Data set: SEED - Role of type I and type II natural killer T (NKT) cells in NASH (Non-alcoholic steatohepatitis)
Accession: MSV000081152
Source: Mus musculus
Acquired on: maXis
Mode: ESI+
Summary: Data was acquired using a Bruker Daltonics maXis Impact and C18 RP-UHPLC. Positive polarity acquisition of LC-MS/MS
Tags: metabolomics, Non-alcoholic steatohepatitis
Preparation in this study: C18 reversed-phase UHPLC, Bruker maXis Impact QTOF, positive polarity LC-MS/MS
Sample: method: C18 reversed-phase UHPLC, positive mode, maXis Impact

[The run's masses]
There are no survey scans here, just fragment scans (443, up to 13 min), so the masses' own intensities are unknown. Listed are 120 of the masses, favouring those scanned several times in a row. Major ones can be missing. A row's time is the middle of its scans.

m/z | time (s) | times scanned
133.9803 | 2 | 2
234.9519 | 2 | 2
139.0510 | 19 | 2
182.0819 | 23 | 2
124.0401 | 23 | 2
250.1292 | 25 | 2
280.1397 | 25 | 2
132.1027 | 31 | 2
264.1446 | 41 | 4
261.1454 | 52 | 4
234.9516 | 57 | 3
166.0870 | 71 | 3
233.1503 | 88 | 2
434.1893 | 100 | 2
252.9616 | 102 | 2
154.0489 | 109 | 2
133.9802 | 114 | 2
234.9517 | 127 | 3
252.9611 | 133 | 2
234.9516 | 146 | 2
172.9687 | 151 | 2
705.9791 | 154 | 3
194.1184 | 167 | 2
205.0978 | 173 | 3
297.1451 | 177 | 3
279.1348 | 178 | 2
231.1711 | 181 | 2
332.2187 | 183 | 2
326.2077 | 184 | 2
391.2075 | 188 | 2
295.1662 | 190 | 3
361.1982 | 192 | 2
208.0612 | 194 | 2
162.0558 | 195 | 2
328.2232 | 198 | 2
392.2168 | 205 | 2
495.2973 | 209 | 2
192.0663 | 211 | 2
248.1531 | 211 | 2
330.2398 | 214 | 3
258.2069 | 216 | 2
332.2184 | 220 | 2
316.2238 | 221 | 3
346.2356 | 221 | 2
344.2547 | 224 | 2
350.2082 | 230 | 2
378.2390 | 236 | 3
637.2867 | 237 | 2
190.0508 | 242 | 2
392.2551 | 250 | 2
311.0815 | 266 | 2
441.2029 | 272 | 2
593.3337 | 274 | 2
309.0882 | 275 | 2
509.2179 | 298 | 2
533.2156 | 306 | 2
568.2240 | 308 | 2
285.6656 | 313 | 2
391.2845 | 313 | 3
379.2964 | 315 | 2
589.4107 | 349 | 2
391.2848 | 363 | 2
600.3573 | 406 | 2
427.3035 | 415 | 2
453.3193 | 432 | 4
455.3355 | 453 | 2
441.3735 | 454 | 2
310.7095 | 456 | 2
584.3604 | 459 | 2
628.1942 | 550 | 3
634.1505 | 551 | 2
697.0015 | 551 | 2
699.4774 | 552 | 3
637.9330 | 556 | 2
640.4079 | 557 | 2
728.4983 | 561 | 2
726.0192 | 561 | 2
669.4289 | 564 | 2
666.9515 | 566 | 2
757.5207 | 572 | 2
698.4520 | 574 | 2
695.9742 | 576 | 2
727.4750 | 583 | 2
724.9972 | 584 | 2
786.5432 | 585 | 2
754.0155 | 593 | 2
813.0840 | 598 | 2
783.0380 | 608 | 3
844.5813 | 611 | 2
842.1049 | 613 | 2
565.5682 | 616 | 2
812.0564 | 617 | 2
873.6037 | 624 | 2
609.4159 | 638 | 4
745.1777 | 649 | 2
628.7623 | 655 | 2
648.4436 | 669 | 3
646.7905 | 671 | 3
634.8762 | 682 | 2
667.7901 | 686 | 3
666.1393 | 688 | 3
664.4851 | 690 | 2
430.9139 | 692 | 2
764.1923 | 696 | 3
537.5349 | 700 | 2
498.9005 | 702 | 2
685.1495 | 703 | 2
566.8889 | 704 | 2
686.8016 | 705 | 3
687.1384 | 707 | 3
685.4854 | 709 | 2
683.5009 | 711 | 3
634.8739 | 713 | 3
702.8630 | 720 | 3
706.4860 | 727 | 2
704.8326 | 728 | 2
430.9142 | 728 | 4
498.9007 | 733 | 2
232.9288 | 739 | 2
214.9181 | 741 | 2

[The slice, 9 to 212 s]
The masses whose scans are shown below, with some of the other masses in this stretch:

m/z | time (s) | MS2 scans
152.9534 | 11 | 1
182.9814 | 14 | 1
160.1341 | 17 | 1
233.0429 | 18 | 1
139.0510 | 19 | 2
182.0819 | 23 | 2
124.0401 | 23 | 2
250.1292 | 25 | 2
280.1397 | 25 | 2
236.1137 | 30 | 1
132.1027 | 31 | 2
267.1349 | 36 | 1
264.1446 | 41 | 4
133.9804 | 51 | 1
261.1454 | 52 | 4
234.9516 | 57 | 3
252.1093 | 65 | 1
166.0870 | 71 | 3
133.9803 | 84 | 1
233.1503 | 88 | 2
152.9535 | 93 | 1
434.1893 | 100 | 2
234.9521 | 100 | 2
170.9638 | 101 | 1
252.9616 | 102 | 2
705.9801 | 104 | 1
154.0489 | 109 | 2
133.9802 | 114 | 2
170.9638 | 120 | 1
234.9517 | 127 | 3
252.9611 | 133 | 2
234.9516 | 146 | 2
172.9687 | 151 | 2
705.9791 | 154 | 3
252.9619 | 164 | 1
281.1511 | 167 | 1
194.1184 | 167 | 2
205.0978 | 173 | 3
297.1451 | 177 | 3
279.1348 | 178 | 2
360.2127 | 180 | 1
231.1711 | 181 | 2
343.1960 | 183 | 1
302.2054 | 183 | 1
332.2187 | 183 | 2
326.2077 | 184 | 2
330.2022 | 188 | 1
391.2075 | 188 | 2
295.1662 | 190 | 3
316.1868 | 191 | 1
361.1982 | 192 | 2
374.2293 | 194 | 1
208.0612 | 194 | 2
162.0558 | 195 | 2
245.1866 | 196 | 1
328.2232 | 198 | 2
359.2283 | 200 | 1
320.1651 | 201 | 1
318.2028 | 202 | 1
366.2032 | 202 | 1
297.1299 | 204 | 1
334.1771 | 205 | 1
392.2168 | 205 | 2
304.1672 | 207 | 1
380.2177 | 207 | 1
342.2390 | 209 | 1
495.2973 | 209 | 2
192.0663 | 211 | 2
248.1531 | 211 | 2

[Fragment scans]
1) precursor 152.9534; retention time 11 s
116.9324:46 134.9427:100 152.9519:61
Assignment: Reads as inorganic or metal-containing ion. Estimated probability 0.80.

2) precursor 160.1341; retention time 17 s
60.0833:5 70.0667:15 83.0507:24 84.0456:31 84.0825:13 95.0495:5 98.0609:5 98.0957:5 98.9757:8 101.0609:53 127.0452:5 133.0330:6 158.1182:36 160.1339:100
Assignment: The ion is C8H18NO2+. Estimated probability 1.00.
Peaks:
- m/z 70.0667 C4H8N+
- m/z 83.0507 C5H7O+
- m/z 84.0456 C4H6NO+
- m/z 98.0609 C5H8NO+
- m/z 101.0609 C5H9O2+
- m/z 160.1339 C8H18NO2+ (precursor)

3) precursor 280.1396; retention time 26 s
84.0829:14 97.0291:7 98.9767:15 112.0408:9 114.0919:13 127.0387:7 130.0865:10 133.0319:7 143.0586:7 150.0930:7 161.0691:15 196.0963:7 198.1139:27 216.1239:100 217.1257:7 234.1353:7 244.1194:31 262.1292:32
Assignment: Ion C11H22NO7+, likely [M+H]+ of C11H21NO7; structure open. Estimated probability 0.96. Likely class: Carboxylic acids and derivatives.
Structure candidates for C11H21NO7 [M+H]+, most likely first:
- CC(C)C(NCC(=O)C(O)C(O)C(O)CO)C(=O)O: 22%
- N-(1-Deoxy-1-fructosyl)valine, CC(C)C(NCC1(O)OC(CO)C(O)C1O)C(=O)O: 20%
- N-(1-deoxy-fructopyranos-1-yl)-valine betaine, CC(C)C(NCC1(O)OCC(O)C(O)C1O)C(=O)O: 19%
- CC(C)C(NC(C=O)C(O)C(O)C(O)CO)C(=O)O: 8%
- none of these: 31%
Peaks:
- m/z 97.0291 C5H5O2+
- m/z 112.0408 C5H6NO2+
- m/z 114.0919 C6H12NO+
- m/z 127.0387 C6H7O3+
- m/z 130.0865 C6H12NO2+
- m/z 150.0930 C9H12NO+
- m/z 198.1139 C10H16NO3+
- m/z 216.1239 C10H18NO4+
- m/z 234.1353 C10H20NO5+
- m/z 244.1194 C11H18NO5+
- m/z 262.1292 C11H20NO6+

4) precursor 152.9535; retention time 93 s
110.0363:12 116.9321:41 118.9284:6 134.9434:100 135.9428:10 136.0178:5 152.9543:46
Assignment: Mass differences fit H2O to 134.9434, 2 H2O to 116.9321.

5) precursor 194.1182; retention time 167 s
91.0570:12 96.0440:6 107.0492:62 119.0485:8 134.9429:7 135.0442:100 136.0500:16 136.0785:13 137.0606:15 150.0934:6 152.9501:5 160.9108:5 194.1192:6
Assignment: The ion is C11H16NO2+. Estimated probability 1.00.
Structure candidates, most likely first:
- (4-carboxyphenyl)methyl-trimethylazanium, C[N+](C)(C)Cc1ccc(C(=O)O)cc1 as [M]+: 14%
- 2-phenyl-2-(trimethylazaniumyl)acetate, C[N+](C)(C)C(C(=O)[O-])c1ccccc1 as [M+H]+: 3%
- C[N+](C)(C)CC(=O)c1ccc(O)cc1 as [M]+ (in silico): 3%
- none of these: 80%
Peaks:
- m/z 96.0440 C5H6NO+
- m/z 107.0492 C7H7O+
- m/z 135.0442 C8H7O2+
- m/z 137.0606 C8H9O2+
- m/z 194.1192 C11H16NO2+ (precursor)

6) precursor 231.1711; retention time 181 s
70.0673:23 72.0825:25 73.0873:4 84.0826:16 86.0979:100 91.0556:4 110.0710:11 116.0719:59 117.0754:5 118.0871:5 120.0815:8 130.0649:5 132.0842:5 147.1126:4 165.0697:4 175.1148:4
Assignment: Ion C11H23N2O3+, likely [M+H]+ of C11H22N2O3; structure open. This scan alone may not settle the call. Estimated probability 0.92.
Peaks:
- m/z 86.0979 C5H12N+
- m/z 91.0556 C7H7+
- m/z 116.0719 C5H10NO2+
- m/z 118.0871 C5H12NO2+
- m/z 120.0815 C8H10N+
- m/z 147.1126 C6H15N2O2+

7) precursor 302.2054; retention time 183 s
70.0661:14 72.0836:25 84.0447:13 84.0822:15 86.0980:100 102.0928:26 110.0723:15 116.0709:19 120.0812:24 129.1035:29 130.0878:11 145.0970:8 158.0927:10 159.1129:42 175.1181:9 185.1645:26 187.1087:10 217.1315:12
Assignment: Ion C14H28N3O4+, likely [M+H]+ of C14H27N3O4; structure open. Estimated probability 0.90.
Peaks:
- m/z 70.0661 C4H8N+
- m/z 84.0447 C4H6NO+
- m/z 84.0822 C5H10N+
- m/z 86.0980 C5H12N+
- m/z 102.0928 C5H12NO+
- m/z 110.0723 C5H8N3+
- m/z 116.0709 C5H10NO2+
- m/z 120.0812 C8H10N+
- m/z 129.1035 C6H13N2O+
- m/z 130.0878 C6H12NO2+
- m/z 145.0970 C6H13N2O2+
- m/z 158.0927 C6H12N3O2+
- m/z 159.1129 C7H15N2O2+
- m/z 187.1087 C8H15N2O3+

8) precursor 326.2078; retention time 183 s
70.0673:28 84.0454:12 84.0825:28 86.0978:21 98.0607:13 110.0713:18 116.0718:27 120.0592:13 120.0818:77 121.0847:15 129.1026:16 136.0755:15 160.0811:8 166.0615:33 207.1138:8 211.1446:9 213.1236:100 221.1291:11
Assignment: Ion C16H28N3O4+, likely [M+H]+ of C16H27N3O4; structure open. Estimated probability 0.79.
Structure candidates for C16H27N3O4 [M+H]+, most likely first:
- Ile-Pro-Pro, CCC(C)C(N)C(=O)N1CCCC1C(=O)N1CCCC1C(=O)O: 34%
- Leu-Pro-Pro, CC(C)CC(N)C(=O)N1CCCC1C(=O)N1CCCC1C(=O)O: 22%
- none of these: 44%
Peaks:
- m/z 84.0454 C4H6NO+
- m/z 86.0978 C5H12N+
- m/z 98.0607 C5H8NO+
- m/z 110.0713 C5H8N3+
- m/z 116.0718 C5H10NO2+
- m/z 120.0818 C8H10N+
- m/z 129.1026 C6H13N2O+
- m/z 136.0755 C8H10NO+
- m/z 166.0615 C7H8N3O2+
- m/z 207.1138 C11H15N2O2+
- m/z 211.1446 C11H19N2O2+
- m/z 213.1236 C10H17N2O3+
- m/z 221.1291 C12H17N2O2+

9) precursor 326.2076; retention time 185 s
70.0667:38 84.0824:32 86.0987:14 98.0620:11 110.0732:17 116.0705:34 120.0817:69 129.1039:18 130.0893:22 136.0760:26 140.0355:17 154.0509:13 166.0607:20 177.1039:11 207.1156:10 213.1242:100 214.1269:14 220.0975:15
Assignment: Ion C16H28N3O4+, likely [M+H]+ of C16H27N3O4; structure open. Estimated probability 0.82.
Structure candidates, most likely first:
- Ile-Pro-Pro, CCC(C)C(N)C(=O)N1CCCC1C(=O)N1CCCC1C(=O)O as [M+H]+: 34%
- Leu-Pro-Pro, CC(C)CC(N)C(=O)N1CCCC1C(=O)N1CCCC1C(=O)O as [M+H]+: 18%
- CCC(C)C(N)C(=O)N1CCCC1C(=O)NC(C(=O)O)C(C)CO as [M+H-H2O]+ (in silico): 3%
- none of these: 45%
Peaks:
- m/z 116.0705 C5H10NO2+
- m/z 120.0817 C8H10N+
- m/z 129.1039 C6H13N2O+
- m/z 136.0760 C8H10NO+
- m/z 140.0355 C6H6NO3+
- m/z 154.0509 C7H8NO3+
- m/z 177.1039 C10H13N2O+
- m/z 213.1242 C10H17N2O3+

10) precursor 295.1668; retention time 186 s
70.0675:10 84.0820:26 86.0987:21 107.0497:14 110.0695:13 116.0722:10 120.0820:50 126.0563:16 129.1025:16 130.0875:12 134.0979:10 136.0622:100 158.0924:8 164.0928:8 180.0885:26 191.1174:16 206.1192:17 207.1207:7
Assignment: Likely H-Leu-Tyr-OH, CC(C)CC(N)C(=O)NC(Cc1ccc(O)cc1)C(=O)O or a close isomer (C15H22N2O4, [M+H]+). This scan alone may not settle the call. Estimated probability 0.77.
Structure candidates for C15H22N2O4 [M+H]+, most likely first:
- H-Leu-Tyr-OH, CC(C)CC(N)C(=O)NC(Cc1ccc(O)cc1)C(=O)O: 46%
- Ile-Tyr, CCC(C)C(N)C(=O)NC(Cc1ccc(O)cc1)C(=O)O: 7%
- none of these: 47%
Peaks:
- m/z 84.0820 C5H10N+
- m/z 107.0497 C7H7O+
- m/z 116.0722 C5H10NO2+
- m/z 120.0820 C8H10N+
- m/z 126.0563 C6H8NO2+
- m/z 129.1025 C6H13N2O+
- m/z 130.0875 C6H12NO2+
- m/z 134.0979 C9H12N+
- m/z 136.0622 C4H10NO4+
- m/z 164.0928 C6H14NO4+
- m/z 206.1192 C12H16NO2+

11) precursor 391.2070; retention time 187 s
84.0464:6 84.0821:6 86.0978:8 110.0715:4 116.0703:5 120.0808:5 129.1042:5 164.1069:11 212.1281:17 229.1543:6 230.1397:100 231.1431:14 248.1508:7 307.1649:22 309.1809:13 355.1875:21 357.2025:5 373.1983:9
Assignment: Ion C17H31N2O8+, likely [M+H]+ of C17H30N2O8; structure open. Estimated probability 0.91.
Structure candidates for C17H30N2O8 [M+H]+, most likely first:
- CC(C)CC(NCC(=O)C(O)C(O)C(O)CO)C(=O)N1CCCC1C(=O)O (in silico): 17%
- CCC(C)C(NCC(=O)C(O)C(O)C(O)CO)C(=O)N1CCCC1C(=O)O (in silico): 3%
- none of these: 80%
Peaks:
- m/z 84.0821 C5H10N+
- m/z 86.0978 C5H12N+
- m/z 116.0703 C5H10NO2+
- m/z 120.0808 C8H10N+
- m/z 164.1069 C10H14NO+
- m/z 212.1281 C11H18NO3+
- m/z 230.1397 C11H20NO4+
- m/z 248.1508 C11H22NO5+
- m/z 309.1809 C16H25N2O4+
- m/z 355.1875 C17H27N2O6+
- m/z 373.1983 C17H29N2O7+

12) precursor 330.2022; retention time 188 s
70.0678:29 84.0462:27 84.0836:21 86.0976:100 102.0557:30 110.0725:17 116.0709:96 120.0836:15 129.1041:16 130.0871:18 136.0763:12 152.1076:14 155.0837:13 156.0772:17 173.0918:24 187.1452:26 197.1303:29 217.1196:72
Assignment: Tentative composition C15H28N3O5+. Estimated probability 0.54.
Structure candidates for C15H27N3O5 [M+H]+, most likely first:
- Leu-Thr-Pro, CC(C)CC(N)C(=O)NC(C(=O)N1CCCC1C(=O)O)C(C)O: 21%
- Ile-Thr-Pro, CCC(C)C(N)C(=O)NC(C(=O)N1CCCC1C(=O)O)C(C)O: 8%
- Thr-Ile-Pro, CCC(C)C(NC(=O)C(N)C(C)O)C(=O)N1CCCC1C(=O)O: 7%
- Thr-Leu-Pro, CC(C)CC(NC(=O)C(N)C(C)O)C(=O)N1CCCC1C(=O)O: 5%
- none of these: 59%
Peaks:
- m/z 86.0976 C5H12N+
- m/z 102.0557 C4H8NO2+
- m/z 110.0725 C5H8N3+
- m/z 116.0709 C5H10NO2+
- m/z 129.1041 C6H13N2O+
- m/z 130.0871 C6H12NO2+
- m/z 136.0763 C8H10NO+
- m/z 152.1076 C9H14NO+
- m/z 156.0772 C6H10N3O2+
- m/z 187.1452 C9H19N2O2+
- m/z 197.1303 C10H17N2O2+
- m/z 217.1196 C9H17N2O4+

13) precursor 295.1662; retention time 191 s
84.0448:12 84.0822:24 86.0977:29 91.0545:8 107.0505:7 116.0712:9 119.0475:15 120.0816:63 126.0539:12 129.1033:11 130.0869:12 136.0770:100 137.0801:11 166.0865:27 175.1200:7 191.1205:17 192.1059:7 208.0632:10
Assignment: Likely H-Tyr-Leu-OH, CC(C)CC(NC(=O)C(N)Cc1ccc(O)cc1)C(=O)O or a close isomer (C15H22N2O4, [M+H]+). Estimated probability 0.72. Likely class: Carboxylic acids and derivatives.
Peaks:
- m/z 84.0448 C4H6NO+
- m/z 84.0822 C5H10N+
- m/z 86.0977 C5H12N+
- m/z 91.0545 C7H7+
- m/z 107.0505 C7H7O+
- m/z 116.0712 C5H10NO2+
- m/z 120.0816 C8H10N+
- m/z 129.1033 C6H13N2O+
- m/z 130.0869 C6H12NO2+
- m/z 136.0770 C8H10NO+
- m/z 166.0865 C9H12NO2+

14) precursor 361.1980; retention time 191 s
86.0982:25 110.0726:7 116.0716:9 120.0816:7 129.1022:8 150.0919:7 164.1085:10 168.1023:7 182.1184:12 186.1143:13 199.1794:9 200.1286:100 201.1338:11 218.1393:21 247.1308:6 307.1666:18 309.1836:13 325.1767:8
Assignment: The ion is C16H29N2O7+. Estimated probability 0.93.
Peaks:
- m/z 116.0716 C5H10NO2+
- m/z 120.0816 C8H10N+
- m/z 129.1022 C6H13N2O+
- m/z 150.0919 C9H12NO+
- m/z 164.1085 C10H14NO+
- m/z 168.1023 C9H14NO2+
- m/z 182.1184 C10H16NO2+
- m/z 186.1143 C9H16NO3+
- m/z 200.1286 C10H18NO3+
- m/z 218.1393 C10H20NO4+
- m/z 247.1308 C10H19N2O5+
- m/z 307.1666 C16H23N2O4+
- m/z 325.1767 C16H25N2O5+

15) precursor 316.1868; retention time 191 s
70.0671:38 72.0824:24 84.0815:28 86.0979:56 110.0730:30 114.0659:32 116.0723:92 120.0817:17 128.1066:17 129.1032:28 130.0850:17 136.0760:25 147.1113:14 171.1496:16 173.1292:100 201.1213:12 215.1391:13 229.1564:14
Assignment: Ion C14H26N3O5+, likely [M+H]+ of C14H25N3O5; structure open. Estimated probability 0.99.
Structure candidates for C14H25N3O5 [M+H]+, most likely first:
- Ser-Leu-Pro, CC(C)CC(NC(=O)C(N)CO)C(=O)N1CCCC1C(=O)O: 25%
- Ser-Ile-Pro, CCC(C)C(NC(=O)C(N)CO)C(=O)N1CCCC1C(=O)O: 15%
- Thr-Val-Pro, CC(C)C(NC(=O)C(N)C(C)O)C(=O)N1CCCC1C(=O)O: 7%
- Leu-Ser-Pro, CC(C)CC(N)C(=O)NC(CO)C(=O)N1CCCC1C(=O)O: 3%
- none of these: 50%
Peaks:
- m/z 84.0815 C5H10N+
- m/z 86.0979 C5H12N+
- m/z 114.0659 C4H8N3O+
- m/z 116.0723 C5H10NO2+
- m/z 120.0817 C8H10N+
- m/z 129.1032 C6H13N2O+
- m/z 136.0760 C8H10NO+
- m/z 171.1496 C9H19N2O+
- m/z 173.1292 C8H17N2O2+
- m/z 215.1391 C10H19N2O3+
- m/z 229.1564 C11H21N2O3+

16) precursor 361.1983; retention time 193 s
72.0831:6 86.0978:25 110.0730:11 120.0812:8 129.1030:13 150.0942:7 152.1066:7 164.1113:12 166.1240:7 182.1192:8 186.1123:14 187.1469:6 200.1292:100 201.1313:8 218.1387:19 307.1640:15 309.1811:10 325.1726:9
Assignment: The ion is C16H29N2O7+. This scan alone may not settle the call. Estimated probability 0.92.
Peaks:
- m/z 86.0978 C5H12N+
- m/z 120.0812 C8H10N+
- m/z 129.1030 C6H13N2O+
- m/z 166.1240 C10H16NO+
- m/z 182.1192 C10H16NO2+
- m/z 200.1292 C10H18NO3+
- m/z 218.1387 C10H20NO4+

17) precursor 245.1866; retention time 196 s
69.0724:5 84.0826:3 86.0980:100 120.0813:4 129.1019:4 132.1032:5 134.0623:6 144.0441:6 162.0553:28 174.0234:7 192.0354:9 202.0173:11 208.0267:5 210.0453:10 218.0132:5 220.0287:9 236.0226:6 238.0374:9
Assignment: Ion C12H25N2O3+, likely [M+H]+ of C12H24N2O3; structure open. Estimated probability 0.97.
Structure candidates for C12H24N2O3 [M+H]+, most likely first:
- Isoleucylisoleucine, CCC(C)C(N)C(=O)NC(C(=O)O)C(C)CC: 11%
- H-Leu-Ile-OH, CCC(C)C(NC(=O)C(N)CC(C)C)C(=O)O: 4%
- none of these: 85%
Peaks:
- m/z 86.0980 C5H12N+
- m/z 120.0813 C8H10N+
- m/z 132.1032 C6H14NO2+

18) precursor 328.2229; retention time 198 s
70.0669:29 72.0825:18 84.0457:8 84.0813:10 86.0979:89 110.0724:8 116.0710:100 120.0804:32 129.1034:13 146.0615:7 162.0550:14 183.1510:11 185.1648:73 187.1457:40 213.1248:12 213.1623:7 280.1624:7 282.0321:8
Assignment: Ion C16H30N3O4+, likely [M+H]+ of C16H29N3O4; structure open. This scan alone may not settle the call. Estimated probability 0.90.
Structure candidates for C16H29N3O4 [M+H]+, most likely first:
- Pro-Val-Ile, CCC(C)C(NC(=O)C(NC(=O)C1CCCN1)C(C)C)C(=O)O: 17%
- none of these: 83%
Peaks:
- m/z 84.0457 C4H6NO+
- m/z 84.0813 C5H10N+
- m/z 86.0979 C5H12N+
- m/z 110.0724 C5H8N3+
- m/z 116.0710 C5H10NO2+
- m/z 129.1034 C6H13N2O+
- m/z 146.0615 C9H8NO+
- m/z 162.0550 C9H8NO2+
- m/z 183.1510 C10H19N2O+
- m/z 185.1648 C10H21N2O+
- m/z 187.1457 C9H19N2O2+
- m/z 213.1248 C10H17N2O3+
- m/z 213.1623 C11H21N2O2+

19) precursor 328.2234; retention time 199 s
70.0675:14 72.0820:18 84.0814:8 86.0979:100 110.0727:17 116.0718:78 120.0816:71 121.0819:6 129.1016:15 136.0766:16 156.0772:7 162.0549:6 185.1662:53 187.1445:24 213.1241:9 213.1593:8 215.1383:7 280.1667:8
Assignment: Ion C16H30N3O4+, likely [M+H]+ of C16H29N3O4; structure open. Estimated probability 0.96.
Structure candidates for C16H29N3O4 [M+H]+, most likely first:
- Leu-Val-Pro, CC(C)CC(N)C(=O)NC(C(=O)N1CCCC1C(=O)O)C(C)C: 7%
- Val-Leu-Pro, CC(C)CC(NC(=O)C(N)C(C)C)C(=O)N1CCCC1C(=O)O: 5%
- Ile-Val-Pro, CCC(C)C(N)C(=O)NC(C(=O)N1CCCC1C(=O)O)C(C)C: 4%
- none of these: 84%
Peaks:
- m/z 72.0820 C4H10N+
- m/z 84.0814 C5H10N+
- m/z 86.0979 C5H12N+
- m/z 110.0727 C5H8N3+
- m/z 116.0718 C5H10NO2+
- m/z 120.0816 C8H10N+
- m/z 136.0766 C8H10NO+
- m/z 156.0772 C6H10N3O2+
- m/z 162.0549 C9H8NO2+
- m/z 185.1662 C10H21N2O+
- m/z 187.1445 C9H19N2O2+
- m/z 213.1241 C10H17N2O3+
- m/z 280.1667 C14H22N3O3+

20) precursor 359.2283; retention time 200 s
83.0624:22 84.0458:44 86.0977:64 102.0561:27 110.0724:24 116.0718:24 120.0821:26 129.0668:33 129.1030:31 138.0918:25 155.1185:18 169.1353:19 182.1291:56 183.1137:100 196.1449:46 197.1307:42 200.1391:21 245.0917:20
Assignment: Tentatively Gln-Val-Leu, CC(C)CC(NC(=O)C(NC(=O)C(N)CCC(N)=O)C(C)C)C(=O)O or a related isomer (C16H30N4O5, [M+H]+). Estimated probability 0.51.
Structure candidates for C16H30N4O5 [M+H]+, most likely first:
- Gln-Val-Leu, CC(C)CC(NC(=O)C(NC(=O)C(N)CCC(N)=O)C(C)C)C(=O)O: 28%
- Gln-Val-Ile, CCC(C)C(NC(=O)C(NC(=O)C(N)CCC(N)=O)C(C)C)C(=O)O: 8%
- none of these: 64%
Peaks:
- m/z 84.0458 C4H6NO+
- m/z 86.0977 C5H12N+
- m/z 102.0561 C4H8NO2+
- m/z 110.0724 C5H8N3+
- m/z 116.0718 C5H10NO2+
- m/z 120.0821 C8H10N+
- m/z 129.0668 C5H9N2O2+
- m/z 129.1030 C6H13N2O+
- m/z 138.0918 C8H12NO+
- m/z 155.1185 C8H15N2O+
- m/z 169.1353 C9H17N2O+
- m/z 182.1291 C9H16N3O+
- m/z 183.1137 C9H15N2O2+
- m/z 196.1449 C10H18N3O+
- m/z 197.1307 C10H17N2O2+

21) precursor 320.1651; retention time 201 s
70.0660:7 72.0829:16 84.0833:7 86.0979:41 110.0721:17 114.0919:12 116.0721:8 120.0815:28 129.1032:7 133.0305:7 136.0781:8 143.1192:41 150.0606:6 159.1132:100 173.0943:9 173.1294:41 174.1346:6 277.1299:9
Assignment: Ion C13H26N3O4S+, likely [M+H]+ of C13H25N3O4S; structure open. Estimated probability 0.92.
Peaks:
- m/z 70.0660 C4H8N+
- m/z 86.0979 C5H12N+
- m/z 110.0721 C5H8N3+
- m/z 114.0919 C6H12NO+
- m/z 116.0721 C5H10NO2+
- m/z 120.0815 C8H10N+
- m/z 129.1032 C6H13N2O+
- m/z 143.1192 C7H15N2O+
- m/z 159.1132 C7H15N2O2+
- m/z 173.0943 C7H13N2O3+
- m/z 173.1294 C8H17N2O2+

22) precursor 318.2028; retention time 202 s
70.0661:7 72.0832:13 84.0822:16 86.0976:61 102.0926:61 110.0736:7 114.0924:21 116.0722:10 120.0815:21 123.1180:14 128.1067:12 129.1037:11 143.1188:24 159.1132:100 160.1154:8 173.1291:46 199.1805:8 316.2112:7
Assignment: Ion C14H28N3O5+, likely [M+H]+ of C14H27N3O5; structure open. Estimated probability 0.92.
Structure candidates for C14H27N3O5 [M+H]+, most likely first:
- Ser-Val-Leu, CC(C)CC(NC(=O)C(NC(=O)C(N)CO)C(C)C)C(=O)O: 13%
- Ser-Val-Ile, CCC(C)C(NC(=O)C(NC(=O)C(N)CO)C(C)C)C(=O)O: 7%
- none of these: 80%
Peaks:
- m/z 70.0661 C4H8N+
- m/z 84.0822 C5H10N+
- m/z 86.0976 C5H12N+
- m/z 102.0926 C5H12NO+
- m/z 114.0924 C6H12NO+
- m/z 116.0722 C5H10NO2+
- m/z 120.0815 C8H10N+
- m/z 123.1180 C9H15+
- m/z 128.1067 C7H14NO+
- m/z 129.1037 C6H13N2O+
- m/z 143.1188 C7H15N2O+
- m/z 159.1132 C7H15N2O2+
- m/z 173.1291 C8H17N2O2+
- m/z 199.1805 C11H23N2O+

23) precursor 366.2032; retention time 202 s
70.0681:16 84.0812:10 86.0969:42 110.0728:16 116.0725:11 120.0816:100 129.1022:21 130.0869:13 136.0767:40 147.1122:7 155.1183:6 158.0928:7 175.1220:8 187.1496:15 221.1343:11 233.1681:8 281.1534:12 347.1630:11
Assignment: Ion C18H28N3O5+, likely [M+H]+ of C18H27N3O5; structure open. Estimated probability 0.94.
Structure candidates for C18H27N3O5 [M+H]+, most likely first:
- Leu-Phe-Ser, CC(C)CC(N)C(=O)NC(Cc1ccccc1)C(=O)NC(CO)C(=O)O: 15%
- Leu-Ser-Phe, CC(C)CC(N)C(=O)NC(CO)C(=O)NC(Cc1ccccc1)C(=O)O: 4%
- none of these: 81%
Peaks:
- m/z 84.0812 C5H10N+
- m/z 86.0969 C5H12N+
- m/z 110.0728 C5H8N3+
- m/z 120.0816 C8H10N+
- m/z 129.1022 C6H13N2O+
- m/z 130.0869 C6H12NO2+
- m/z 136.0767 C8H10NO+
- m/z 155.1183 C8H15N2O+
- m/z 158.0928 C6H12N3O2+
- m/z 187.1496 C14H19+
- m/z 221.1343 C17H17+
- m/z 281.1534 C17H19N3O+•

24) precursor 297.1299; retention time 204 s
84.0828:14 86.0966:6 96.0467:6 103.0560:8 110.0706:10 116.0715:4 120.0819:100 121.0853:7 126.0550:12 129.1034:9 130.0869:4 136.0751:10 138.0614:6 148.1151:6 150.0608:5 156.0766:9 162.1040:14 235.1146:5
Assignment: Low-mass fragments fit 129.1034 C6H13N2O+, 86.0966 C5H12N+.

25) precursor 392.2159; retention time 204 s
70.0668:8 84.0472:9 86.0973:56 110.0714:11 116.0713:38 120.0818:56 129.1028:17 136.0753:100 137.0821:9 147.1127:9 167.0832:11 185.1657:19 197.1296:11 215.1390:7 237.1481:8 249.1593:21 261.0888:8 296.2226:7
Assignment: Low-mass fragments fit 147.1127 C6H15N2O2+, 120.0818 C8H10N+, 116.0713 C5H10NO2+, 110.0714 C5H8N3+, 86.0973 C5H12N+. Commonly read as 120.0818 (phenylalanine immonium), 86.0973 (leucine or isoleucine immonium), though other structures fit.

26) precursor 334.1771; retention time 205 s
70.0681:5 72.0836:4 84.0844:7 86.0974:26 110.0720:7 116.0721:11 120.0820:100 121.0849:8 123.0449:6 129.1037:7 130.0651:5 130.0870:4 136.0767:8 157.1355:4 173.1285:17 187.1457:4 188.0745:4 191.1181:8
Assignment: Ion C17H24N3O4+, likely [M+H]+ of C17H23N3O4; structure open. This scan alone may not settle the call. Estimated probability 0.76.
Peaks:
- m/z 86.0974 C5H12N+
- m/z 110.0720 C5H8N3+
- m/z 116.0721 C5H10NO2+
- m/z 120.0820 C8H10N+
- m/z 123.0449 C7H7O2+
- m/z 129.1037 C6H13N2O+
- m/z 130.0651 C9H8N+
- m/z 130.0870 C6H12NO2+
- m/z 136.0767 C8H10NO+
- m/z 157.1355 C8H17N2O+
- m/z 173.1285 C8H17N2O2+
- m/z 191.1181 C11H15N2O+

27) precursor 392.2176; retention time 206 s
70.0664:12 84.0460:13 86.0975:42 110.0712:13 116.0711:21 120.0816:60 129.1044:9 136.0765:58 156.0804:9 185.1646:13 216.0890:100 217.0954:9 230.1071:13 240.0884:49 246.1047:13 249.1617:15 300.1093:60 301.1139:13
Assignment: Low-mass fragments fit 120.0816 C8H10N+, 116.0711 C5H10NO2+, 86.0975 C5H12N+, 84.0460 C4H6NO+, 70.0664 C4H8N+. Commonly read as 120.0816 (phenylalanine immonium), 86.0975 (leucine or isoleucine immonium), though other structures fit.

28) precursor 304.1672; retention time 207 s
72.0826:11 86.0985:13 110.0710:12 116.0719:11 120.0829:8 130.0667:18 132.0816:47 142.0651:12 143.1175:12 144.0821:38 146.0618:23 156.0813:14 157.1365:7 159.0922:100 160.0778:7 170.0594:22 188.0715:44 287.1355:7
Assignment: Tentatively tryptophylvaline, CC(C)C(NC(=O)C(N)Cc1c[nH]c2ccccc12)C(=O)O or a related isomer (C16H21N3O3, [M+H]+). Estimated probability 0.69. Likely class: Carboxylic acids and derivatives.
Peaks:
- m/z 110.0710 C5H8N3+
- m/z 116.0719 C5H10NO2+
- m/z 130.0667 C9H8N+
- m/z 132.0816 C9H10N+
- m/z 142.0651 C10H8N+
- m/z 144.0821 C10H10N+
- m/z 146.0618 C9H8NO+
- m/z 156.0813 C11H10N+
- m/z 159.0922 C10H11N2+
- m/z 160.0778 C10H10NO+
- m/z 188.0715 C11H10NO2+

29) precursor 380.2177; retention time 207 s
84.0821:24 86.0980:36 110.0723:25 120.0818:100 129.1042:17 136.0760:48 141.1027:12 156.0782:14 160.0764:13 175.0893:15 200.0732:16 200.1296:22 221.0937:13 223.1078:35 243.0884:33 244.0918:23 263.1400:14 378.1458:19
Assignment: Ion C19H30N3O5+, likely [M+H]+ of C19H29N3O5; structure open. This scan alone may not settle the call. Estimated probability 0.83.
Peaks:
- m/z 84.0821 C5H10N+
- m/z 86.0980 C5H12N+
- m/z 110.0723 C5H8N3+
- m/z 120.0818 C8H10N+
- m/z 136.0760 C8H10NO+
- m/z 141.1027 C7H13N2O+
- m/z 156.0782 C6H10N3O2+
- m/z 160.0764 C10H10NO+
- m/z 200.1296 C10H18NO3+
- m/z 221.0937 C11H13N2O3+
- m/z 223.1078 C11H15N2O3+
- m/z 263.1400 C14H19N2O3+

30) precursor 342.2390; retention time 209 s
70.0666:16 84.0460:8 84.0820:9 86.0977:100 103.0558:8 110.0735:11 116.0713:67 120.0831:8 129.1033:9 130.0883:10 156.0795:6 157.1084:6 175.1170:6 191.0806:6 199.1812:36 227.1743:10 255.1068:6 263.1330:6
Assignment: Tentatively Ile-Ile-Pro, CCC(C)C(N)C(=O)NC(C(=O)N1CCCC1C(=O)O)C(C)CC or a related isomer (C17H31N3O4, [M+H]+). Estimated probability 0.50.
Structure candidates for C17H31N3O4 [M+H]+, most likely first:
- Ile-Ile-Pro, CCC(C)C(N)C(=O)NC(C(=O)N1CCCC1C(=O)O)C(C)CC: 6%
- Ile-Leu-Pro, CCC(C)C(N)C(=O)NC(CC(C)C)C(=O)N1CCCC1C(=O)O: 4%
- none of these: 90%
Peaks:
- m/z 70.0666 C4H8N+
- m/z 84.0460 C4H6NO+
- m/z 84.0820 C5H10N+
- m/z 86.0977 C5H12N+
- m/z 103.0558 C8H7+
- m/z 116.0713 C5H10NO2+
- m/z 129.1033 C6H13N2O+
- m/z 199.1812 C11H23N2O+

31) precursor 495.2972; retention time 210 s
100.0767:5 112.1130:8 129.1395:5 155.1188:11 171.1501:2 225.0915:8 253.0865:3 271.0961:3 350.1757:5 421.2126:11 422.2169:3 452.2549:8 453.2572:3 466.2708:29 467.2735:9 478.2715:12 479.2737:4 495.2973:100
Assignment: Ion C28H39N4O4+, likely [M+H]+ of C28H38N4O4; structure open. Estimated probability 0.77. Likely class: Macrolactams.
Structure candidates for C28H38N4O4 [M+H]+, most likely first:
- O=C1CC2NCCCNCCCCN(CCCN1)C(=O)CCc1ccc(O)c(c1)Oc1ccc2cc1 (in silico): 17%
- none of these: 83%
Peaks:
- m/z 100.0767 C5H10NO+
- m/z 112.1130 C7H14N+
- m/z 129.1395 C7H17N2+
- m/z 155.1188 C8H15N2O+
- m/z 171.1501 C9H19N2O+
- m/z 225.0915 C15H13O2+
- m/z 253.0865 C16H13O3+
- m/z 271.0961 C14H13N3O3+•
- m/z 421.2126 C25H29N2O4+
- m/z 452.2549 C26H34N3O4+
- m/z 466.2708 C27H36N3O4+
- m/z 478.2715 C28H36N3O4+
- m/z 495.2973 C28H39N4O4+ (precursor)

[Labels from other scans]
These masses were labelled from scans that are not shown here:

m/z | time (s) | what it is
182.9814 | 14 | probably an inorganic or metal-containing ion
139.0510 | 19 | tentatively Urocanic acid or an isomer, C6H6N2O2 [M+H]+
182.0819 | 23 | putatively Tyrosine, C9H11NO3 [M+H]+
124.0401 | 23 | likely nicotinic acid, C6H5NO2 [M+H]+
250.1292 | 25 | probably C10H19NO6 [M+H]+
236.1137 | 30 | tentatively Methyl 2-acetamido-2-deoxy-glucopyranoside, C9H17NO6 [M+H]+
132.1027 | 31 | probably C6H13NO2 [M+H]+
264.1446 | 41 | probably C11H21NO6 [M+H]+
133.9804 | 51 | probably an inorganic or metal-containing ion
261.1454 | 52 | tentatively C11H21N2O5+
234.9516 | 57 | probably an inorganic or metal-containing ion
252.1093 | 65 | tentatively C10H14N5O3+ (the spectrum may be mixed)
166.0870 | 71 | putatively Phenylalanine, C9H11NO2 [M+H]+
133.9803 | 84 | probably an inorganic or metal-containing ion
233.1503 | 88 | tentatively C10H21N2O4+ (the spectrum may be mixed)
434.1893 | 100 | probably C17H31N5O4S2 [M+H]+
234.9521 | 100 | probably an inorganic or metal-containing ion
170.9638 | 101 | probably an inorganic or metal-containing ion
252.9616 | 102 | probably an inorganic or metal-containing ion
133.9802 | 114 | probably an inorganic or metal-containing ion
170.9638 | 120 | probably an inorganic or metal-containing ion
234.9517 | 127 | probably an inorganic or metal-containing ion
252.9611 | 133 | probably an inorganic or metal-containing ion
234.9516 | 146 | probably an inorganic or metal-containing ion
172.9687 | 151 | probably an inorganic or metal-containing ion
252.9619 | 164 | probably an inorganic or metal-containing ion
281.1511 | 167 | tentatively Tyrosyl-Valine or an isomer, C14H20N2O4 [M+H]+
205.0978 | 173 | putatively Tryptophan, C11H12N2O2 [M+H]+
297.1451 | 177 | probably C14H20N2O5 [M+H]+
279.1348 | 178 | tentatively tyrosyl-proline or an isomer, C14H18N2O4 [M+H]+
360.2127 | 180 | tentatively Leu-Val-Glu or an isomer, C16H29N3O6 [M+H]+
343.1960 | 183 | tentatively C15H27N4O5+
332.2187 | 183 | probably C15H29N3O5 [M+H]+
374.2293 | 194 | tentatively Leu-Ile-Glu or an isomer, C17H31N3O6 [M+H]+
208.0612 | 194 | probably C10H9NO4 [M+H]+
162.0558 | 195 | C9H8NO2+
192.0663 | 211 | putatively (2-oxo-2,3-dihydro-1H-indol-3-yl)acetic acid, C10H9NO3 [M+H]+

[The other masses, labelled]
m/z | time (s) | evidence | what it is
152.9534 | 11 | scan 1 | probably an inorganic or metal-containing ion
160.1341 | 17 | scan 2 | C8H18NO2+
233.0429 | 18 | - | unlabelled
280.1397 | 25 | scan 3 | probably C11H21NO7 [M+H]+
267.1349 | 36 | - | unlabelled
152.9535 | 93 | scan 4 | unlabelled
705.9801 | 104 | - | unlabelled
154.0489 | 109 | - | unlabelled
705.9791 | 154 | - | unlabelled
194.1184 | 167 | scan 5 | C11H16NO2+
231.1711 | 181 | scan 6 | probably C11H22N2O3 [M+H]+
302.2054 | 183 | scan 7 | probably C14H27N3O4 [M+H]+
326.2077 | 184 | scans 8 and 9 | probably C16H27N3O4 [M+H]+
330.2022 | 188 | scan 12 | tentatively C15H28N3O5+
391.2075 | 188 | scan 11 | probably C17H30N2O8 [M+H]+
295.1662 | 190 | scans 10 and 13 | likely H-Leu-Tyr-OH or an isomer, C15H22N2O4 [M+H]+
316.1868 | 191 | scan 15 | probably C14H25N3O5 [M+H]+
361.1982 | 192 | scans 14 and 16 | C16H29N2O7+
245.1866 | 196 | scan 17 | probably C12H24N2O3 [M+H]+
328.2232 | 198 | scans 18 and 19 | probably C16H29N3O4 [M+H]+
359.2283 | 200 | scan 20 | tentatively Gln-Val-Leu or an isomer, C16H30N4O5 [M+H]+
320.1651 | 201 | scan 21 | probably C13H25N3O4S [M+H]+
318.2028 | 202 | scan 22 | probably C14H27N3O5 [M+H]+
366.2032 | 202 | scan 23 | probably C18H27N3O5 [M+H]+
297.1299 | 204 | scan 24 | unlabelled
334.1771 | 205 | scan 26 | probably C17H23N3O4 [M+H]+
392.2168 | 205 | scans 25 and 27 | unlabelled
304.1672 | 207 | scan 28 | tentatively tryptophylvaline or an isomer, C16H21N3O3 [M+H]+
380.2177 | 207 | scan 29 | probably C19H29N3O5 [M+H]+
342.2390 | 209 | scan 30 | tentatively Ile-Ile-Pro or an isomer, C17H31N3O4 [M+H]+
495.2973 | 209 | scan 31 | probably C28H38N4O4 [M+H]+
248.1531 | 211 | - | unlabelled